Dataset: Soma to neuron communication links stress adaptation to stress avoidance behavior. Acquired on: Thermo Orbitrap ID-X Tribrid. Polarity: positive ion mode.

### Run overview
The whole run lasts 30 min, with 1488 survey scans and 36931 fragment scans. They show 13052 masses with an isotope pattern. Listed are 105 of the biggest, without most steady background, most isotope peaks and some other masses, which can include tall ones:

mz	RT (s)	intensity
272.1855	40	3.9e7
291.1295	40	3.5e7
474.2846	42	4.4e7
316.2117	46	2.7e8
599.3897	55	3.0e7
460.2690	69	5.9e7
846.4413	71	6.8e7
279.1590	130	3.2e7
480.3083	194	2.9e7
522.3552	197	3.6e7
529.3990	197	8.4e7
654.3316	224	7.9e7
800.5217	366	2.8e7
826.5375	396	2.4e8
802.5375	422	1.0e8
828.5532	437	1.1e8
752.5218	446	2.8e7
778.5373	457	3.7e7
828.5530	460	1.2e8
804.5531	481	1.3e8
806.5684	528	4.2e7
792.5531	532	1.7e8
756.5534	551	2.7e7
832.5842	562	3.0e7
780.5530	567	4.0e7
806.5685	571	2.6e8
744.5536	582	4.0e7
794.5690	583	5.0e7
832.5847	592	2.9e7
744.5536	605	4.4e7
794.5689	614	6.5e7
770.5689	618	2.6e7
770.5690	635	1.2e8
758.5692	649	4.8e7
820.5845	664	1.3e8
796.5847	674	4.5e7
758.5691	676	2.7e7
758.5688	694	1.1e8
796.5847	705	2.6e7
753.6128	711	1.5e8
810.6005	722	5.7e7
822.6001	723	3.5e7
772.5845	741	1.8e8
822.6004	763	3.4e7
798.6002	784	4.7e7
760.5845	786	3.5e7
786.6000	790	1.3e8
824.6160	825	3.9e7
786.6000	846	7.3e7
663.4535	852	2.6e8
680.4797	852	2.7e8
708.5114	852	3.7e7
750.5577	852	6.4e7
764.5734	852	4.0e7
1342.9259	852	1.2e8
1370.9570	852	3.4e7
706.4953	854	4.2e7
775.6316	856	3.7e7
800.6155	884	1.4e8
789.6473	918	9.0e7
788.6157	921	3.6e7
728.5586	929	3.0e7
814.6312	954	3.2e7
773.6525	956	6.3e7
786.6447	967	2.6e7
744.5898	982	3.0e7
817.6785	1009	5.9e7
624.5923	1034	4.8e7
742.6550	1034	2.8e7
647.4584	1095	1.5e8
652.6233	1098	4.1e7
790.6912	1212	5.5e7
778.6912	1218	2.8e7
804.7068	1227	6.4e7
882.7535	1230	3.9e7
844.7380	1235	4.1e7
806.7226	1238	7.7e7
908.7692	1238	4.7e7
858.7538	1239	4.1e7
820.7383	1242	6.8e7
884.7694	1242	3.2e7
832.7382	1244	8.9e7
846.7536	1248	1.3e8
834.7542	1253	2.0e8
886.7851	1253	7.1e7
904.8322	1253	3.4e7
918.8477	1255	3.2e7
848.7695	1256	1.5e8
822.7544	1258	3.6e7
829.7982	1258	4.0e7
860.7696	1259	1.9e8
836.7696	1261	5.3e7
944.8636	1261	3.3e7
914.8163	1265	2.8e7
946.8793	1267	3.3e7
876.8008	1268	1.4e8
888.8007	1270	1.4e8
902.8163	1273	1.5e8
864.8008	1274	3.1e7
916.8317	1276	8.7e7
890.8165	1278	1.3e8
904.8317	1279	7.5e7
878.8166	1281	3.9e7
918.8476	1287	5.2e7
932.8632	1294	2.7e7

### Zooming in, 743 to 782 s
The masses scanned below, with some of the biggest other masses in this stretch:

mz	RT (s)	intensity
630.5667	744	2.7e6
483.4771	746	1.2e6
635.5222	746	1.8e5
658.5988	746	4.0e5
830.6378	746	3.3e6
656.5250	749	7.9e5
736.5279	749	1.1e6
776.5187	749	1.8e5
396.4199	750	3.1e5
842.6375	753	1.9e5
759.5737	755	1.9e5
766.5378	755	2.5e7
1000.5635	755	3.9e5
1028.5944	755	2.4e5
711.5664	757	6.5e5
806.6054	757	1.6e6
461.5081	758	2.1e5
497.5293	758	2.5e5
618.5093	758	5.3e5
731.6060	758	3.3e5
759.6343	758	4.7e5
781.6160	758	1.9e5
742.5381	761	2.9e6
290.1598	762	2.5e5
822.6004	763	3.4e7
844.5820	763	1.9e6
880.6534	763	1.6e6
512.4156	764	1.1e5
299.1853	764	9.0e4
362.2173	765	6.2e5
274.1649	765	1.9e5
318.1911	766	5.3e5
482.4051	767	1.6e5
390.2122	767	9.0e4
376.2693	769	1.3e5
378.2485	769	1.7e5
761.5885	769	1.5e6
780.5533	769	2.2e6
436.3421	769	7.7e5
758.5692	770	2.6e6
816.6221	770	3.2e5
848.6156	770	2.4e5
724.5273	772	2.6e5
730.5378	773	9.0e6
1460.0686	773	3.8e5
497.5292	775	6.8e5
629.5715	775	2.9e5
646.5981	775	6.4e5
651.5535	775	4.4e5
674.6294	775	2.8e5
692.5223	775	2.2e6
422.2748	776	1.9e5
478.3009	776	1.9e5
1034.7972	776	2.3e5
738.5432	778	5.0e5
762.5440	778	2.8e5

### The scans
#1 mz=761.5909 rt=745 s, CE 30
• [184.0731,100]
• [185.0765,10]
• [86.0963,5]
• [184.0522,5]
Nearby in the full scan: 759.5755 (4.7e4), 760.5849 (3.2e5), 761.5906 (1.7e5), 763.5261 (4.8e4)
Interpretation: Probably PC 34:1, C42H82NO8P, as [M+H]+. The selected precursor is its M+1 isotope peak. Confidence 0.87.

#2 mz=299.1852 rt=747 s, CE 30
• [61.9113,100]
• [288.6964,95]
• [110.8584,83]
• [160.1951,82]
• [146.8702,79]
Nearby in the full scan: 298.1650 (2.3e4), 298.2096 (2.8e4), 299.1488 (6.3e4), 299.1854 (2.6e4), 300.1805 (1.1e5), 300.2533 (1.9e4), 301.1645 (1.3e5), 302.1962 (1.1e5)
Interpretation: Best ion formula, uncertain: C16H27O5+. Another ion of the same compound would help confirm this. Much of the strong signal is not assigned to this ion. The spectrum may be mixed.

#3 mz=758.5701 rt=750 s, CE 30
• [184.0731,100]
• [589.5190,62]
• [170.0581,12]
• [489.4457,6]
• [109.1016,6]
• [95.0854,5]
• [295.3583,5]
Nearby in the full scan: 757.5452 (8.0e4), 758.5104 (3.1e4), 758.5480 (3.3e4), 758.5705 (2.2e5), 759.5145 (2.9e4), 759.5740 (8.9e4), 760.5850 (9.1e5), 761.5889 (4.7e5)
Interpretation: phosphatidylcholine; PC 34:2; C42H80NO8P; [M+H]+.
Peak formulas, by exact mass:
m/z 95.0854 C7H11+
m/z 109.1016 C8H13+
m/z 170.0581 C4H13NO4P+
m/z 184.0731 C5H15NO4P+
m/z 589.5190 C38H69O4+

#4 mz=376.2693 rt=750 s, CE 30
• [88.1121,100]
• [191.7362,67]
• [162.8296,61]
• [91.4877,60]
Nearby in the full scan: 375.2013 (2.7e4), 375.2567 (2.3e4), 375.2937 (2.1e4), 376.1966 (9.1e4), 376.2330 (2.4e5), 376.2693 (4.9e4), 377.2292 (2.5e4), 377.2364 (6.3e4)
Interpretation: Best ion formula, uncertain: C19H38NO6+. This scan alone may not settle the call. Much of the strong signal is not assigned to this ion. The spectrum may be mixed.

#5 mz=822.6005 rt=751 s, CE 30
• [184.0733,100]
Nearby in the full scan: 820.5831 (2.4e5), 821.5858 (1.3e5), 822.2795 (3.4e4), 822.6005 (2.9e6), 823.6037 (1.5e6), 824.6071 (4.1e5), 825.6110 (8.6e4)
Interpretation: Best ion formula, uncertain: C47H85NO8P+.
Peak formulas, by exact mass:
m/z 184.0733 C5H15NO4P+

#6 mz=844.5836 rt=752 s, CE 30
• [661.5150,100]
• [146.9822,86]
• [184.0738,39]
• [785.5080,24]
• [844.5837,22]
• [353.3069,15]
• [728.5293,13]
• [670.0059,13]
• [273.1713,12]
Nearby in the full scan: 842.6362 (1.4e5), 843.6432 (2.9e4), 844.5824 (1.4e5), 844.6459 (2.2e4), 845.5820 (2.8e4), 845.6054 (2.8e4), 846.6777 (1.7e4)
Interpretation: C47H84NNaO8P+; most likely C47H84NO8P as [M+Na]+. No structure assigned. Confidence 0.95.
Peak formulas, by exact mass:
m/z 146.9822 C2H5NaO4P+
m/z 273.1713 C17H23NO2+•
m/z 353.3069 C25H39N+•
m/z 785.5080 C44H75NaO8P+ (C3H9N lost)
m/z 844.5837 precursor

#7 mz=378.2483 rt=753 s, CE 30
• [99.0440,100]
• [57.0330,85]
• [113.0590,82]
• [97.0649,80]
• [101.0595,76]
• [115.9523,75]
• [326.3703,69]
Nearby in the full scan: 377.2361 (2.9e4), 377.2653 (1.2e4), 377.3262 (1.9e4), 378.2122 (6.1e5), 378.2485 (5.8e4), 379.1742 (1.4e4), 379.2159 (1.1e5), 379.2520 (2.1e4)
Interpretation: Ion formula C18H36NO7+; adduct and structure open. Confidence 0.90.
Peak formulas, by exact mass:
m/z 57.0330 C3H5O+
m/z 97.0649 C6H9O+
m/z 99.0440 C5H7O2+
m/z 101.0595 C5H9O2+
m/z 113.0590 C6H9O2+

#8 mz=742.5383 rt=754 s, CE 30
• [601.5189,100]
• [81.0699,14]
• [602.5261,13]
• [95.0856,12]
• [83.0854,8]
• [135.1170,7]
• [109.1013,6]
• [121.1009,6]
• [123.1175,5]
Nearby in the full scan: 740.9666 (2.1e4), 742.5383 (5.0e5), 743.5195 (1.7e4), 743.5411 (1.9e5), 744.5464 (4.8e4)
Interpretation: PE 36:3, C41H76NO8P, [M+H]+; phosphatidylethanolamine by its class-specific fragments. Only the total of carbons and double bonds is known.
Peak formulas, by exact mass:
m/z 81.0699 C6H9+
m/z 83.0854 C6H11+
m/z 95.0856 C7H11+
m/z 109.1013 C8H13+
m/z 121.1009 C9H13+
m/z 123.1175 C9H15+
m/z 135.1170 C10H15+
m/z 601.5189 C39H69O4+
m/z 602.5261 C35H73NO4P+

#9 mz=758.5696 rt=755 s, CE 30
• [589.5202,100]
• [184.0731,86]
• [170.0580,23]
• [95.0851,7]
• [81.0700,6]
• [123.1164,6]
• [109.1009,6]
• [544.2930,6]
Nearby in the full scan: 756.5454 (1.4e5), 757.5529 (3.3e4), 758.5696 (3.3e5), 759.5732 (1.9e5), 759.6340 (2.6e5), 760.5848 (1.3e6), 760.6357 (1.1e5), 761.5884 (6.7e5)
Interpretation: PC 34:2, C42H80NO8P, [M+H]+; phosphatidylcholine by its class-specific fragments.
Peak formulas, by exact mass:
m/z 81.0700 C6H9+
m/z 95.0851 C7H11+
m/z 109.1009 C8H13+
m/z 123.1164 C9H15+
m/z 170.0580 C4H13NO4P+
m/z 184.0731 C5H15NO4P+
m/z 589.5202 C41H67NO+•

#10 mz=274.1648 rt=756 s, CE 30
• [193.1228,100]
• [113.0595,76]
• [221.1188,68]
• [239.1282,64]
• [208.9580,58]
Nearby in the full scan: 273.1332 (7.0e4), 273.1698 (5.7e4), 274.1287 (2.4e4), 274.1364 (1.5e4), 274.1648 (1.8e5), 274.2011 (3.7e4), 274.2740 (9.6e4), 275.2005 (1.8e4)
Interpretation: Best ion formula, uncertain: C13H24NO5+. Confidence 0.80.
Peak formulas, by exact mass:
m/z 113.0595 C6H9O2+
m/z 193.1228 C12H17O2+
m/z 239.1282 C13H19O4+ (H2O + NH3 lost)

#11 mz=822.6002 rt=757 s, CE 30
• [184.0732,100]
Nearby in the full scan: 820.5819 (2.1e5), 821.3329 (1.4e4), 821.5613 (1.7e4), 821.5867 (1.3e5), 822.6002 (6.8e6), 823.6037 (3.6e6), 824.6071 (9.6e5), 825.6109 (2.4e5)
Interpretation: Comes out with scan 6, and the two masses fit one molecule, C47H84NO8P, as [M+Na]+ there and [M+H]+ here. That would make the ion C47H85NO8P+.
Peak formulas, by exact mass:
m/z 184.0732 C5H15NO4P+

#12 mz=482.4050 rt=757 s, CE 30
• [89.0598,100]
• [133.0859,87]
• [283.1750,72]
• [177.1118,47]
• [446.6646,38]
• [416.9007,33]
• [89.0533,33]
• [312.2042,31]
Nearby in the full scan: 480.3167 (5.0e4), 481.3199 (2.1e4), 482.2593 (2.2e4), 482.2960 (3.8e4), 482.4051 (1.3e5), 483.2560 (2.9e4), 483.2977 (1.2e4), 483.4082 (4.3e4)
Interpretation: Tentatively CCCCCCCCCCCCCOCCOCCOCCOCCOCCOCCO or a related isomer (C25H52O7, [M+NH4]+). Confidence 0.51.
Peak formulas, by exact mass:
m/z 283.1750 C12H27O7+
Chance of each structure for C25H52O7 [M+NH4]+:
43% CCCCCCCCCCCCCOCCOCCOCCOCCOCCOCCO
57% none of these

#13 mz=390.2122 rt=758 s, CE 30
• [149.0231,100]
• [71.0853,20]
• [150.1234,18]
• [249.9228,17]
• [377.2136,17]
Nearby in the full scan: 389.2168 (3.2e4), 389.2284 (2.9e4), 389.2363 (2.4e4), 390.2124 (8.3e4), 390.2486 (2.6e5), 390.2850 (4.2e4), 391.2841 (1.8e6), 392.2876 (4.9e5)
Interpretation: Low-mass fragments fit 150.1234 C5H16N3O2+, 71.0853 C5H11+. The spectrum may be mixed.

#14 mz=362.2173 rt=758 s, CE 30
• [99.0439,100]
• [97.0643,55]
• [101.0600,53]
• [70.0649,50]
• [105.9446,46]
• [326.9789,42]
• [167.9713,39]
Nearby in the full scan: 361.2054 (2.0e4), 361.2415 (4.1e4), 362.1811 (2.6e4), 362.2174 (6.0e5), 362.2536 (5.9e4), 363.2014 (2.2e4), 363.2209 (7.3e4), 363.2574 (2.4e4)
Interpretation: Best ion formula, uncertain: C17H32NO7+. This scan alone may not settle the call. Confidence 0.89.
Peak formulas, by exact mass:
m/z 97.0643 C6H9O+
m/z 99.0439 C5H7O2+
m/z 101.0600 C5H9O2+

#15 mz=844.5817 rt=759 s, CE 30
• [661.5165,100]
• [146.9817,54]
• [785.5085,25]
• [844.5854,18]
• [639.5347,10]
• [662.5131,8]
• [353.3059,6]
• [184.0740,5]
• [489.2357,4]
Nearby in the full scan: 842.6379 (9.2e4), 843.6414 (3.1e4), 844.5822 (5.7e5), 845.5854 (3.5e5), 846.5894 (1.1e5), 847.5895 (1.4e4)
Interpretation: C47H84NNaO8P+; most likely C47H84NO8P as [M+Na]+. No structure assigned. Confidence 0.98.
Peak formulas, by exact mass:
m/z 146.9817 C2H5NaO4P+
m/z 489.2357 C25H39NaO6P+
m/z 639.5347 C42H71O4+
m/z 785.5085 C44H75NaO8P+ (C3H9N lost)
m/z 844.5854 precursor

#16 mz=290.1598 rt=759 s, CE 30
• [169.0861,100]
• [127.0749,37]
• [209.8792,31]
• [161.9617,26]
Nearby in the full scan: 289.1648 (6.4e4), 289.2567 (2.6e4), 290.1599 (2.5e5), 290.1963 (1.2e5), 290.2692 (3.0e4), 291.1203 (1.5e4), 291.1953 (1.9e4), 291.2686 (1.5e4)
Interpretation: Best ion formula, uncertain: C13H24NO6+. Confidence 0.72.
Peak formulas, by exact mass:
m/z 127.0749 C7H11O2+
m/z 169.0861 C9H13O3+

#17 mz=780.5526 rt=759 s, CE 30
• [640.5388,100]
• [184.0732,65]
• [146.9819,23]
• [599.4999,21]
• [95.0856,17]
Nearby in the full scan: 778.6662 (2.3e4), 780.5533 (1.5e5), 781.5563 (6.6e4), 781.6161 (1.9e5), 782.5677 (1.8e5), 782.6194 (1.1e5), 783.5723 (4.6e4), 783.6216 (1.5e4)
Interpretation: Best ion formula, uncertain: C42H80NNaO8P+.
Peak formulas, by exact mass:
m/z 95.0856 C7H11+
m/z 146.9819 C2H5NaO4P+
m/z 599.4999 C37H68NaO4+
m/z 640.5388 C36H76NNaO4P+

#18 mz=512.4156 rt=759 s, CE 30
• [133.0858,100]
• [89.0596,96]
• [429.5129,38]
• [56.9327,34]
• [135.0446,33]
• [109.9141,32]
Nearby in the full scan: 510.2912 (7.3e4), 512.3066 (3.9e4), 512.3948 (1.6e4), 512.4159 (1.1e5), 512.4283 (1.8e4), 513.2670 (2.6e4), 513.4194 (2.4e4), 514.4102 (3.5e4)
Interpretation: C26H58NO8+; most likely C26H54O8 as [M+NH4]+. No structure assigned. Confidence 0.72.
Peak formulas, by exact mass:
m/z 89.0596 C4H9O2+
m/z 133.0858 C6H13O3+
m/z 135.0446 C8H7O2+
Chance of each structure for C26H54O8 [M+NH4]+:
39% Dodecylheptaglycol, CCCCCCCCCCCCOCCOCCOCCOCCOCCOCCOCCO
5% CCCCCCOCCOCCOCCOCCOCCOCCOCCOCCCCCC
4% CCCCCCCOCCOCCOCCOCCOCCOCCOCCOCCCCC
52% none of these

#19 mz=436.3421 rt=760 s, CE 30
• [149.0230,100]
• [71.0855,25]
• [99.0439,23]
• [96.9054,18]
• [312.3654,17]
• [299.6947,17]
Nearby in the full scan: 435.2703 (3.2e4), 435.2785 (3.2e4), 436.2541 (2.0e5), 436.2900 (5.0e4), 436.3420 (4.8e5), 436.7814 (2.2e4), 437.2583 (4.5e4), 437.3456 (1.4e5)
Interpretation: Tentatively Diisononyl phthalate, CC(C)CCCCCCOC(=O)c1ccccc1C(=O)OCCCCCCC(C)C or a related isomer (C26H42O4, [M+NH4]+). Confidence 0.52.
Peak formulas, by exact mass:
m/z 71.0855 C5H11+
m/z 99.0439 C5H7O2+
m/z 149.0230 C8H5O3+
Chance of each structure for C26H42O4 [M+NH4]+:
45% Diisononyl phthalate, CC(C)CCCCCCOC(=O)c1ccccc1C(=O)OCCCCCCC(C)C
4% Dinonyl phthalate, CCCCCCCCCOC(=O)c1ccccc1C(=O)OCCCCCCCCC
4% Octyl decyl phthalate, CCCCCCCCCCOC(=O)c1ccccc1C(=O)OCCCCCCCC
47% none of these

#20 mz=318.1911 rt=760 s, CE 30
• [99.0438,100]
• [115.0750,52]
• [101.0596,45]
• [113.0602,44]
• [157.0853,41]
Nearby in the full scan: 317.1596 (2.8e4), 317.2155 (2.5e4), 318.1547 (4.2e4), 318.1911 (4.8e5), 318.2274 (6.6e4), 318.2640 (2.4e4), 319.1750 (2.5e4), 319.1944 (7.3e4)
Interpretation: Best ion formula, uncertain: C15H28NO6+. Confidence 0.78.
Peak formulas, by exact mass:
m/z 99.0438 C5H7O2+
m/z 101.0596 C5H9O2+
m/z 113.0602 C6H9O2+
m/z 115.0750 C6H11O2+
m/z 157.0853 C8H13O3+

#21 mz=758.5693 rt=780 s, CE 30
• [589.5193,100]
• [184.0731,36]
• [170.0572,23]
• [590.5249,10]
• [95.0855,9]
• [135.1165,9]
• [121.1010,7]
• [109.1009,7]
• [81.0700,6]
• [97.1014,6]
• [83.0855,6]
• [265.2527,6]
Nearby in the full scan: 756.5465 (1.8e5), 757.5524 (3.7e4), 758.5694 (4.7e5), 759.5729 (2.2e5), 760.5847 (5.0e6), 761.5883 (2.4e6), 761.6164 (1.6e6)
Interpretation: C42H81NO8P+; most likely C42H80NO8P as [M+H]+. No structure assigned. Confidence 0.99.
Peak formulas, by exact mass:
m/z 81.0700 C6H9+
m/z 83.0855 C6H11+
m/z 95.0855 C7H11+
m/z 97.1014 C7H13+
m/z 109.1009 C8H13+
m/z 121.1010 C9H13+
m/z 135.1165 C10H15+
m/z 170.0572 C4H13NO4P+
m/z 184.0731 C5H15NO4P+
m/z 265.2527 C18H33O+
m/z 589.5193 C38H69O4+
Chance of each structure for C42H80NO8P [M+H]+:
8% CCCCCCCC=CCCCCCCCC(=O)OCC(COP(=O)(O)OCCN(C)C)OC(=O)CCCCCCCC=CCCCCCCCC (in silico)
4% PE-NMe2(20:2(11Z,14Z)/15:0), CCCCCC=CCC=CCCCCCCCCCC(=O)OCC(COP(=O)(O)OCCN(C)C)OC(=O)CCCCCCCCCCCCCC
3% CCCCCCCC=CCCCCCCCC(=O)OC(COC(=O)CCCCCCCC=CCCCCCCCC)COP(=O)(O)OCCN(C)C (in silico)
85% none of these

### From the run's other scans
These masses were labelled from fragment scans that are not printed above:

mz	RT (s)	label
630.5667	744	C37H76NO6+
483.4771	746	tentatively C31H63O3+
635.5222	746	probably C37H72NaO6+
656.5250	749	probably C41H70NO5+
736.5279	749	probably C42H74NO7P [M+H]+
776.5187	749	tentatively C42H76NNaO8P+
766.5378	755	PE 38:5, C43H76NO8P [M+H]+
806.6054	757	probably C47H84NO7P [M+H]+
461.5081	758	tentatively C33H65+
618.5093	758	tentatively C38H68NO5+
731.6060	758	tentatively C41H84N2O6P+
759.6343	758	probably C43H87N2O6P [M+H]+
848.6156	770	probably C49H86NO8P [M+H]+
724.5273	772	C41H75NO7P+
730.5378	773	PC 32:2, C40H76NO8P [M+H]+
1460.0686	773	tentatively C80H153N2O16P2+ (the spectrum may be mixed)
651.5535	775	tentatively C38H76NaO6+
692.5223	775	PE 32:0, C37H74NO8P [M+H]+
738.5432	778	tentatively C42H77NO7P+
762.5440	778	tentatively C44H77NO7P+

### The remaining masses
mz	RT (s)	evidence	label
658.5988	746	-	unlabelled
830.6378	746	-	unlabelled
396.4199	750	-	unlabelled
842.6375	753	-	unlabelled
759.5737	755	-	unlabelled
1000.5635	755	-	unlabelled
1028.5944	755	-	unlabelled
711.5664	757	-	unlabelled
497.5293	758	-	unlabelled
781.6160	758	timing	probably [M+Na]+ of the molecule that gives 759.6343 (C43H87N2O6P)
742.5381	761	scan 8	PE 36:3, C41H76NO8P [M+H]+
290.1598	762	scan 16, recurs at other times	tentatively C13H24NO6+ (perhaps background, or a peak's tail)
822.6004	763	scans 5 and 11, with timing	probably [M+H]+ of the molecule that gives 844.5820 (C47H84NO8P)
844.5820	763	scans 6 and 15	probably C47H84NO8P [M+Na]+
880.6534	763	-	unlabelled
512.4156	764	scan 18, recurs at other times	probably C26H54O8 [M+NH4]+ (perhaps background, or a peak's tail)
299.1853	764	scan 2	tentatively C16H27O5+ (the spectrum may be mixed)
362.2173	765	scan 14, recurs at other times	tentatively C17H32NO7+ (perhaps background, or a peak's tail)
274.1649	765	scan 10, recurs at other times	tentatively C13H24NO5+ (perhaps background, or a peak's tail)
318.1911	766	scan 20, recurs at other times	tentatively C15H28NO6+ (perhaps background, or a peak's tail)
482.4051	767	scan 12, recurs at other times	tentatively CCCCCCCCCCCCCOCCOCCOCCOCCOCCOCCO or an isomer, C25H52O7 [M+NH4]+, usually a lab contaminant (perhaps background, or a peak's tail)
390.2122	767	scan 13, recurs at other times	unlabelled (perhaps background, or a peak's tail)
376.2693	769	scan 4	tentatively C19H38NO6+ (the spectrum may be mixed)
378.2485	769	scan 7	C18H36NO7+
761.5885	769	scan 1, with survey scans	probably an isotope peak of 760.5851
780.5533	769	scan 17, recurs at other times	tentatively C42H80NNaO8P+ (perhaps background, or a peak's tail)
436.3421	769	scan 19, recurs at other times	tentatively Diisononyl phthalate or an isomer, C26H42O4 [M+NH4]+, usually a lab contaminant (perhaps background, or a peak's tail)
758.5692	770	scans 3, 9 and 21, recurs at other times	PC 34:2, C42H80NO8P [M+H]+ (perhaps background, or a peak's tail)
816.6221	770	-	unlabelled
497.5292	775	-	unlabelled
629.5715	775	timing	probably [M+H]+ of the molecule that gives 651.5535 (tentatively C38H76O6)
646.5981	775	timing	probably [M+NH4]+ of the molecule that gives 651.5535 (tentatively C38H76O6)
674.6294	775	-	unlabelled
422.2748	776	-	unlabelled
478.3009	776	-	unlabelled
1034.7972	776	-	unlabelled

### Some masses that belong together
- At 758 s, 2 masses probably come from one molecule, C43H87N2O6P: 759.6343 [M+H]+ and 781.6160 [M+Na]+.
- At 763 s, 2 masses probably come from one molecule, C47H84NO8P: 844.5820 [M+Na]+ and 822.6004 [M+H]+.
- At 775 s, 3 masses probably come from one molecule, C38H76O6: 651.5535 [M+Na]+, 629.5715 [M+H]+ and 646.5981 [M+NH4]+.